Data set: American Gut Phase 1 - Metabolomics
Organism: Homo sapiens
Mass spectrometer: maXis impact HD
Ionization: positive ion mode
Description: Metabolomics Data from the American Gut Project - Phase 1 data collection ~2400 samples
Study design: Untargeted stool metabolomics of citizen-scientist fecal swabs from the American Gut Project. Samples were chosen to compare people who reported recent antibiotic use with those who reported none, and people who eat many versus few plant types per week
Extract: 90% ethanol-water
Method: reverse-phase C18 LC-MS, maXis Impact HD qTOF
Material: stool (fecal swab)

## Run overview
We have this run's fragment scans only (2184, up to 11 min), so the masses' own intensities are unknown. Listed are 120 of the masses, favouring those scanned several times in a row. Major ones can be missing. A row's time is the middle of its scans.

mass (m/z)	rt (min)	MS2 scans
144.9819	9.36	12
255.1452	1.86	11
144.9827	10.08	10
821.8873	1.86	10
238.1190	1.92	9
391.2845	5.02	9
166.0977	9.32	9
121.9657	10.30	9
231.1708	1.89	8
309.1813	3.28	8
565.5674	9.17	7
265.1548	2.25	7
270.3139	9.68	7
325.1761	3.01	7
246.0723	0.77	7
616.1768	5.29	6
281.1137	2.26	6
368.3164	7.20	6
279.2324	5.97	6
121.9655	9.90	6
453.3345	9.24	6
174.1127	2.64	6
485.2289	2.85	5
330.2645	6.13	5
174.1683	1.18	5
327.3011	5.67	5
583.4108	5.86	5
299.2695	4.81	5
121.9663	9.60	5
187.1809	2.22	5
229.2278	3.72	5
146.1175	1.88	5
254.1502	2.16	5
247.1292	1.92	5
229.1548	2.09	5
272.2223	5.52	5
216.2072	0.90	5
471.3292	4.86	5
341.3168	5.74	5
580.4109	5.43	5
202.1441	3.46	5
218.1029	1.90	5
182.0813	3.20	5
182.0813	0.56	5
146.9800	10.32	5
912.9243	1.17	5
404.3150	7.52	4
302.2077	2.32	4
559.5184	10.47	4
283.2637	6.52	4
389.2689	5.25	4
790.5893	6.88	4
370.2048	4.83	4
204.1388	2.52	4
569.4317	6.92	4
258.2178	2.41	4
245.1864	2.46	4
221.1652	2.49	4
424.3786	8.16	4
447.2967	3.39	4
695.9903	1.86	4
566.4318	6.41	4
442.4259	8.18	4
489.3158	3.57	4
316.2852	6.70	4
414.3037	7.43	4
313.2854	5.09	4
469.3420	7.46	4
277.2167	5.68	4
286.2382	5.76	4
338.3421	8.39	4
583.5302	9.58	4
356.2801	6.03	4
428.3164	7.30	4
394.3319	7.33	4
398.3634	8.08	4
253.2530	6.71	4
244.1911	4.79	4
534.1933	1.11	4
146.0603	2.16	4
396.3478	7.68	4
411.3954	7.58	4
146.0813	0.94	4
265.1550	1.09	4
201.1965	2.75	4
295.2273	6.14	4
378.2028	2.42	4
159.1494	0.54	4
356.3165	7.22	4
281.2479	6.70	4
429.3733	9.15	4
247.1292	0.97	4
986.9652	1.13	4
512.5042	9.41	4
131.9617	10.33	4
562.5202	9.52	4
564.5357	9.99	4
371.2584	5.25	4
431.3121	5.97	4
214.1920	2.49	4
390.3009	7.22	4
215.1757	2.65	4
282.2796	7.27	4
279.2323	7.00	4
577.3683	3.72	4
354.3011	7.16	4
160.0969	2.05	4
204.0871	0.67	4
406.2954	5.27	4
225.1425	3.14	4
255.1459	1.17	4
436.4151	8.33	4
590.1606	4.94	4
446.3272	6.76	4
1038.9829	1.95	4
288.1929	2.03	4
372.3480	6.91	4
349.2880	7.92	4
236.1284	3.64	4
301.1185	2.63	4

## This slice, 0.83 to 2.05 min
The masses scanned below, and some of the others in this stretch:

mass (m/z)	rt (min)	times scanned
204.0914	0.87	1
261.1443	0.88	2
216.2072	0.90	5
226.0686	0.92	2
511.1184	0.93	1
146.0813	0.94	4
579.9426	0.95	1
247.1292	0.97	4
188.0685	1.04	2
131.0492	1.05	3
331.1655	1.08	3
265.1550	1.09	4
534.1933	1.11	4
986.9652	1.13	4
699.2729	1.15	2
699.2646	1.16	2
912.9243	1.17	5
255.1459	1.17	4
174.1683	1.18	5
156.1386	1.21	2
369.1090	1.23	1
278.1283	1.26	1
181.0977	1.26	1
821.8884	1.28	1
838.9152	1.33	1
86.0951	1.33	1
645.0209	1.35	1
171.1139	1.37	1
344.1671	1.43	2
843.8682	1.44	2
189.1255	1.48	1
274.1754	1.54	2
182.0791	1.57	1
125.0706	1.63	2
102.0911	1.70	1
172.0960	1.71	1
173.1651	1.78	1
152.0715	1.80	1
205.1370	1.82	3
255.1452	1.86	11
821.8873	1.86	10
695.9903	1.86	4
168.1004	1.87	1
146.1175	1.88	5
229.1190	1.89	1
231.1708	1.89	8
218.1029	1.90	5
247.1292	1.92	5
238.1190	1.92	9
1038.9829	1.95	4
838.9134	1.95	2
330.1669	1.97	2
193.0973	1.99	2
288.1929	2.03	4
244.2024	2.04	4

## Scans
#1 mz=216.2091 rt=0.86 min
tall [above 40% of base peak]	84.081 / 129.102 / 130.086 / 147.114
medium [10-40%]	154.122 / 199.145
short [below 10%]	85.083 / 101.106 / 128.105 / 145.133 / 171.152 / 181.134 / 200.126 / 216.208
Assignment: Formula: undetermined. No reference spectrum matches.

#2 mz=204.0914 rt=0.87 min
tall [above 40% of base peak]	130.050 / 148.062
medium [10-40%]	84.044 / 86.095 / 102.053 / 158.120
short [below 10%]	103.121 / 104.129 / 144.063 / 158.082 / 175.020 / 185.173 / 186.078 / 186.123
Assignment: Small ions: 84.044 C4H6NO+. Often a marker: 84.044 (glutamate or glutamine fragment); isomers are possible. Formula: undetermined. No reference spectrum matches.

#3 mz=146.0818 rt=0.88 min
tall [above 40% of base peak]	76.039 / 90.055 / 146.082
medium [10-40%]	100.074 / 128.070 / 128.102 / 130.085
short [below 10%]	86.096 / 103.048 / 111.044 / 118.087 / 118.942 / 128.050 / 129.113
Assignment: Likely formula C6H11NO3 ([M+H]+, ion C6H12NO3+). (p = 0.97).
Candidates for C6H11NO3 [M+H]+, with the chance of each: N-Isobutyrylglycine, CC(C)C(=O)NCC(=O)O, p=0.16; N-butyrylglycine, CCCC(=O)NCC(=O)O, p=0.07; something else, p=0.77
Peak assignments: 146.082 C6H12NO3+ precursor; 128.070 C6H10NO2+ (loss of H2O); 118.087 C5H12NO2+ (loss of CO); 111.044 C6H7O2+ (loss of H2O + NH3); 90.055 C3H8NO2+ (loss of C3H4O); 76.039 C2H6NO2+ (loss of C4H6O)

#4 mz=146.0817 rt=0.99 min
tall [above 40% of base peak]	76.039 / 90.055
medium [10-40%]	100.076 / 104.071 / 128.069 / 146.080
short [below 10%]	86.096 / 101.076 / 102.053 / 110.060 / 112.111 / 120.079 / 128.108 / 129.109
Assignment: Likely formula C6H11NO3 ([M+H]+, ion C6H12NO3+). (p = 0.97).
Candidates for C6H11NO3 [M+H]+, with the chance of each: N-Isobutyrylglycine, CC(C)C(=O)NCC(=O)O, p=0.16; N-butyrylglycine, CCCC(=O)NCC(=O)O, p=0.07; something else, p=0.77
Peak assignments: 146.080 C6H12NO3+ precursor; 110.060 C6H8NO+ (loss of 2 H2O); 104.071 C4H10NO2+ (loss of C2H2O); 100.076 C5H10NO+ (loss of CH2O2); 90.055 C3H8NO2+ (loss of C3H4O); 76.039 C2H6NO2+ (loss of C4H6O)

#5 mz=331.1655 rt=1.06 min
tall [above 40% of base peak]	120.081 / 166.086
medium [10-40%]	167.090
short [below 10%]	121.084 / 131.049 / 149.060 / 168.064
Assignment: Ion formula C18H23N2O4+; adduct and structure open. (p = 1.00).
Peak assignments: 166.086 C9H12NO2+; 120.081 C8H10N+

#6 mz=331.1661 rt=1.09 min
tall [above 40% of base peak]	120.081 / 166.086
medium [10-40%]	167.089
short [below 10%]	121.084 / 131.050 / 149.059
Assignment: Ion formula C18H23N2O4+; adduct and structure open. (p = 1.00). Likely class: Carboxylic acids and derivatives.
Peak assignments: 166.086 C9H12NO2+; 120.081 C8H10N+

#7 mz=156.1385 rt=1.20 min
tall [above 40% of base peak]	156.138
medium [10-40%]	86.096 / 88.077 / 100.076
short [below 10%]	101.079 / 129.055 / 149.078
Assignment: Likely formula C9H17NO ([M+H]+, ion C9H18NO+).

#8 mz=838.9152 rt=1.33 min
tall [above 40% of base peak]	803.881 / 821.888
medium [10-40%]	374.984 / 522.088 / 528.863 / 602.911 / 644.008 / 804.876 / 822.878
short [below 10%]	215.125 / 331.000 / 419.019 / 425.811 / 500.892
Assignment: Precursor loses NH3 to 821.888. Formula: undetermined. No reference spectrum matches.

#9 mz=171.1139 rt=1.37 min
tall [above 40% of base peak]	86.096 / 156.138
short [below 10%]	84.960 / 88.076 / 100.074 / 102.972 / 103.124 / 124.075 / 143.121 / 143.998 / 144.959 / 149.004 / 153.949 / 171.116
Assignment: Small ions: 86.096 C5H12N+. Often a marker: 86.096 (leucine or isoleucine immonium); isomers are possible. Formula: undetermined. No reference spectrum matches.

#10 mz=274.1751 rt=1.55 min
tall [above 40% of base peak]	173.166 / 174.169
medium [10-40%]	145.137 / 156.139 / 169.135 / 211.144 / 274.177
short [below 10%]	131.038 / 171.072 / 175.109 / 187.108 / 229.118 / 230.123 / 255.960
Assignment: Small ions: 156.139 C9H18NO+. Formula: undetermined. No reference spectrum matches.

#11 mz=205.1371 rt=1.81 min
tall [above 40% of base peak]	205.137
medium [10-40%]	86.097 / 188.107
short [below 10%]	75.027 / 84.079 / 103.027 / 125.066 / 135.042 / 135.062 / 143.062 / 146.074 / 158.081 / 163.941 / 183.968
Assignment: Likely formula C9H20N2OS ([M+H]+, ion C9H21N2OS+).

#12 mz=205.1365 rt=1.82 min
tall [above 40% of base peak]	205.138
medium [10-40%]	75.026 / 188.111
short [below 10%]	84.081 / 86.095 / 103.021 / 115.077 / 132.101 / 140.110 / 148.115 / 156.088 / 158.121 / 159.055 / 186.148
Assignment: Ion formula probably C9H21N2OS+. This scan alone may not settle the call.

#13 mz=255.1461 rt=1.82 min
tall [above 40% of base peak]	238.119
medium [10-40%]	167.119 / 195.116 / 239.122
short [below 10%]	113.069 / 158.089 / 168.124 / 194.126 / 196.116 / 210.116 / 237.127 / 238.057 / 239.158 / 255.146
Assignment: Likely formula C11H18N4O3 ([M+H]+, ion C11H19N4O3+). This scan alone may not settle the call. (p = 0.71).
Candidates for C11H18N4O3 [M+H]+, with the chance of each: NC(=O)NCCCC1NC(=O)C2CCCN2C1=O (in silico), p=0.20; something else, p=0.80
Peak assignments: 255.146 C11H19N4O3+ precursor; 238.119 C11H16N3O3+ (loss of NH3)

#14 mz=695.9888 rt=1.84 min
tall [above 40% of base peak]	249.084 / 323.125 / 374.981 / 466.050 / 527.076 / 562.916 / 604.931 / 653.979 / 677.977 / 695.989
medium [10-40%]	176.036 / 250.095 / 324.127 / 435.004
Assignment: Precursor loses H2O to 677.977, C2H2O to 653.979. Formula: undetermined. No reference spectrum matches.

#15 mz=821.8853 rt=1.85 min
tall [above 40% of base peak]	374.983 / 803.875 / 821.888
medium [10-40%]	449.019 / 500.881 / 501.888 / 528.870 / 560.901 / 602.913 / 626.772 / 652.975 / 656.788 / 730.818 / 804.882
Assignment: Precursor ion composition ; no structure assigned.

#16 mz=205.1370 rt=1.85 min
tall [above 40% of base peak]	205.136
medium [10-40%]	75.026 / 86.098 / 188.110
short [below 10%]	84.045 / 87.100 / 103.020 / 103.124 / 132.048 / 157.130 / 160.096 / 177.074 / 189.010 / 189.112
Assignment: Likely formula C9H20N2OS ([M+H]+, ion C9H21N2OS+). This scan alone may not settle the call. (p = 0.70).
Candidates for C9H20N2OS [M+H]+, with the chance of each: N-(5-aminopentyl)-2-ethylsulfanylacetamide, CCSCC(=O)NCCCCCN, p=0.11; something else, p=0.89
Peak assignments: 205.136 C9H21N2OS+ precursor; 188.110 C9H18NOS+ (loss of NH3); 132.048 C5H10NOS+ (loss of C4H11N); 103.124 C5H15N2+; 103.020 C4H7OS+; 84.045 C4H6NO+; 75.026 C3H7S+

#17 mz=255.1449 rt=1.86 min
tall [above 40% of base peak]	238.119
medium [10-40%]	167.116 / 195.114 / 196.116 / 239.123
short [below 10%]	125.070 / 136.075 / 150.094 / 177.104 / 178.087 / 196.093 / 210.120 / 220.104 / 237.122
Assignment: Ion formula probably C11H19N4O3+. This scan alone may not settle the call. (p = 0.56).
Peak assignments: 238.119 C11H16N3O3+ (loss of NH3); 178.087 C10H12NO2+ (loss of CH7N3O)

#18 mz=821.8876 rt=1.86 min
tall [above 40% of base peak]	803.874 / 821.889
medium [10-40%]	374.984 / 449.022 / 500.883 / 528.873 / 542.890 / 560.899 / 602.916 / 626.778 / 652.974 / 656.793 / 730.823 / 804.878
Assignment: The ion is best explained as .

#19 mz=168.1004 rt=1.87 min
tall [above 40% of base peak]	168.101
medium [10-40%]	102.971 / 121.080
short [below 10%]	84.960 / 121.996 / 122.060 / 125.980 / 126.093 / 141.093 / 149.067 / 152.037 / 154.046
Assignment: Ion formula probably C7H15NNaO2+. This ion alone may not settle the call.

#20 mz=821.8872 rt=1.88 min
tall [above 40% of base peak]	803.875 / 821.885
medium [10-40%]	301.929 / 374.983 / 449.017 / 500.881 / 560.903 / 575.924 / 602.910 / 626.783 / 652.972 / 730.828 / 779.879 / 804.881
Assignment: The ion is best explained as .

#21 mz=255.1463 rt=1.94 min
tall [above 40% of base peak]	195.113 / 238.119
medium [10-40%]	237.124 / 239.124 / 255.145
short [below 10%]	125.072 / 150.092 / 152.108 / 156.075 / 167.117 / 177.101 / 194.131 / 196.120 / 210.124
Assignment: Likely formula C11H18N4O3 ([M+H]+, ion C11H19N4O3+). (p = 0.76).
Candidates for C11H18N4O3 [M+H]+, with the chance of each: NC(=O)NCCCC1NC(=O)C2CCCN2C1=O (in silico), p=0.22; something else, p=0.78
Peak assignments: 255.145 C11H19N4O3+ precursor; 238.119 C11H16N3O3+ (loss of NH3); 195.113 C10H15N2O2+ (loss of CH4N2O); 177.101 C10H13N2O+ (loss of CH6N2O2); 167.117 C9H15N2O+ (loss of C2H4N2O2); 150.092 C9H12NO+

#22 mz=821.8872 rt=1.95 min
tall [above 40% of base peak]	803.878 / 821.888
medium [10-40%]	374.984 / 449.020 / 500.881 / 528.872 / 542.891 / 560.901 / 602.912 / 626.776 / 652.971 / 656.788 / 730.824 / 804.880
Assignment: Formula C19H26I3N3O9, ion [M+H]+. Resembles Iohexol (CC(=O)N(CC(O)CO)c1c(I)c(C(=O)NCC(O)CO)c(I)c(C(=O)NCC(O)CO)c1I) but not peak for peak; possibly an isomer.

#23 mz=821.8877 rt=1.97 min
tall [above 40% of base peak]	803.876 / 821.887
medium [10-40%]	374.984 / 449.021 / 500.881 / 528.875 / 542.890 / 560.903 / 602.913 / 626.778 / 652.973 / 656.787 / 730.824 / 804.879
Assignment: [M+H]+ of C19H26I3N3O9. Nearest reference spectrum Iohexol, CC(=O)N(CC(O)CO)c1c(I)c(C(=O)NCC(O)CO)c(I)c(C(=O)NCC(O)CO)c1I; the fit is partial, so an isomer is as likely.

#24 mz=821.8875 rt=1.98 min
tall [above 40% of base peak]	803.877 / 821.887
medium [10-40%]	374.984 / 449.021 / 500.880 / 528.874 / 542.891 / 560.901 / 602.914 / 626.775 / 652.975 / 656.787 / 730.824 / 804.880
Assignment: Tentative: Iohexol (C19H26I3N3O9, [M+H]+), CC(=O)N(CC(O)CO)c1c(I)c(C(=O)NCC(O)CO)c(I)c(C(=O)NCC(O)CO)c1I, or a close isomer.

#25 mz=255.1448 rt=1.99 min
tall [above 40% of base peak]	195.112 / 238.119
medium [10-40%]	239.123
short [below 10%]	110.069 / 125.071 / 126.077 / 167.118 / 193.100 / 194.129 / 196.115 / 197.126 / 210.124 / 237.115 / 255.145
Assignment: Likely formula C11H18N4O3 ([M+H]+, ion C11H19N4O3+). (p = 0.78).
Candidates for C11H18N4O3 [M+H]+, with the chance of each: NC(=O)NCCCC1NC(=O)C2CCCN2C1=O (in silico), p=0.22; something else, p=0.78
Peak assignments: 255.145 C11H19N4O3+ precursor; 238.119 C11H16N3O3+ (loss of NH3); 195.112 C10H15N2O2+ (loss of CH4N2O); 167.118 C9H15N2O+ (loss of C2H4N2O2); 125.071 C6H9N2O+

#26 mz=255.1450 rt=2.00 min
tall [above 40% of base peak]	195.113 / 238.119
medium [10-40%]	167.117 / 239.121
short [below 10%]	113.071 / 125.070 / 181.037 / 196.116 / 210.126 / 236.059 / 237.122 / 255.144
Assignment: Likely formula C11H18N4O3 ([M+H]+, ion C11H19N4O3+). (p = 0.78).
Candidates for C11H18N4O3 [M+H]+, with the chance of each: NC(=O)NCCCC1NC(=O)C2CCCN2C1=O (in silico), p=0.22; something else, p=0.78
Peak assignments: 255.144 C11H19N4O3+ precursor; 238.119 C11H16N3O3+ (loss of NH3); 195.113 C10H15N2O2+ (loss of CH4N2O); 167.117 C9H15N2O+ (loss of C2H4N2O2); 125.070 C6H9N2O+

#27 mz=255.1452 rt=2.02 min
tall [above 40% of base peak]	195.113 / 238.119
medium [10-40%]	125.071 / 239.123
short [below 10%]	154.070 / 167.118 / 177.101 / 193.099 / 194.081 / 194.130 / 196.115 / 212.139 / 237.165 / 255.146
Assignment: Likely formula C11H18N4O3 ([M+H]+, ion C11H19N4O3+). (p = 0.77).
Candidates for C11H18N4O3 [M+H]+, with the chance of each: NC(=O)NCCCC1NC(=O)C2CCCN2C1=O (in silico), p=0.22; something else, p=0.78
Peak assignments: 255.146 C11H19N4O3+ precursor; 238.119 C11H16N3O3+ (loss of NH3); 195.113 C10H15N2O2+ (loss of CH4N2O); 167.118 C9H15N2O+ (loss of C2H4N2O2); 125.071 C6H9N2O+

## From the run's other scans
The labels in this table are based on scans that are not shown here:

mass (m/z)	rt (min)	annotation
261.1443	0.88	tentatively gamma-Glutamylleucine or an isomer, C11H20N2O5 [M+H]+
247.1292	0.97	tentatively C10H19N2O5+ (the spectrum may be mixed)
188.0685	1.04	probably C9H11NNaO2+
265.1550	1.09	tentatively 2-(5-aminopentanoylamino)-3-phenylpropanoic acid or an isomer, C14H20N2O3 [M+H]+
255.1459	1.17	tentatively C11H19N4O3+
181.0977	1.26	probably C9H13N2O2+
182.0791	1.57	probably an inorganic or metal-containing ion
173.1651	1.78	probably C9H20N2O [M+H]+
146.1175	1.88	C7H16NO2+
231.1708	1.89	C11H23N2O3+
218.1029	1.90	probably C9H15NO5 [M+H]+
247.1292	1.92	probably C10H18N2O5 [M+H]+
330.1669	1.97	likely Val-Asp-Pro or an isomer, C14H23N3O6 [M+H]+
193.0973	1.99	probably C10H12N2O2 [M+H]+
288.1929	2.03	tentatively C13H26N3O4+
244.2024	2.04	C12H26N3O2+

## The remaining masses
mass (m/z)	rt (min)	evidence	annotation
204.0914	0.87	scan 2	unknown
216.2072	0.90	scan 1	unknown
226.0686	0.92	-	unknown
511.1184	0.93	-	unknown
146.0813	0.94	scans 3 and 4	probably C6H11NO3 [M+H]+
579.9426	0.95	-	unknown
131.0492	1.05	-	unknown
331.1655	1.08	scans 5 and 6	C18H23N2O4+
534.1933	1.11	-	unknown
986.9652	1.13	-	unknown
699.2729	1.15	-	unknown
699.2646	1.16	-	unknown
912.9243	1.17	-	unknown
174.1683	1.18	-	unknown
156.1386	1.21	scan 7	probably C9H17NO [M+H]+
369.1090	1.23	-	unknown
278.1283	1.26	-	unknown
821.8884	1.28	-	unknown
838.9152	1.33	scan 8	unknown
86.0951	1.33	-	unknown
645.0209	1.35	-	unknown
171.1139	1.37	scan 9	unknown
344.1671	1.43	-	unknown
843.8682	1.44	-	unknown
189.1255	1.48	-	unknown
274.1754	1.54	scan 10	unknown
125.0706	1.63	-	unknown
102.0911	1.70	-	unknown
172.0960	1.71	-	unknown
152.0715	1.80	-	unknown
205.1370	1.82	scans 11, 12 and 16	probably C9H20N2OS [M+H]+
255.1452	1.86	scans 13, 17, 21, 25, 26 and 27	probably C11H18N4O3 [M+H]+
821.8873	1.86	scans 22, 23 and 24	tentatively Iohexol or an isomer, C19H26I3N3O9 [M+H]+
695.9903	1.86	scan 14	unknown
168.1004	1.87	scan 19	tentatively C7H15NNaO2+
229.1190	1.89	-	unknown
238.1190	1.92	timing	probably [M+H-NH3]+ of the molecule that gives 255.1452 (C11H18N4O3)
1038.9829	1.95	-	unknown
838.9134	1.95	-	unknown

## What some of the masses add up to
- At 1.86 min, 2 masses probably come from one molecule, C11H18N4O3: 255.1452 [M+H]+ and 238.1190 [M+H-NH3]+.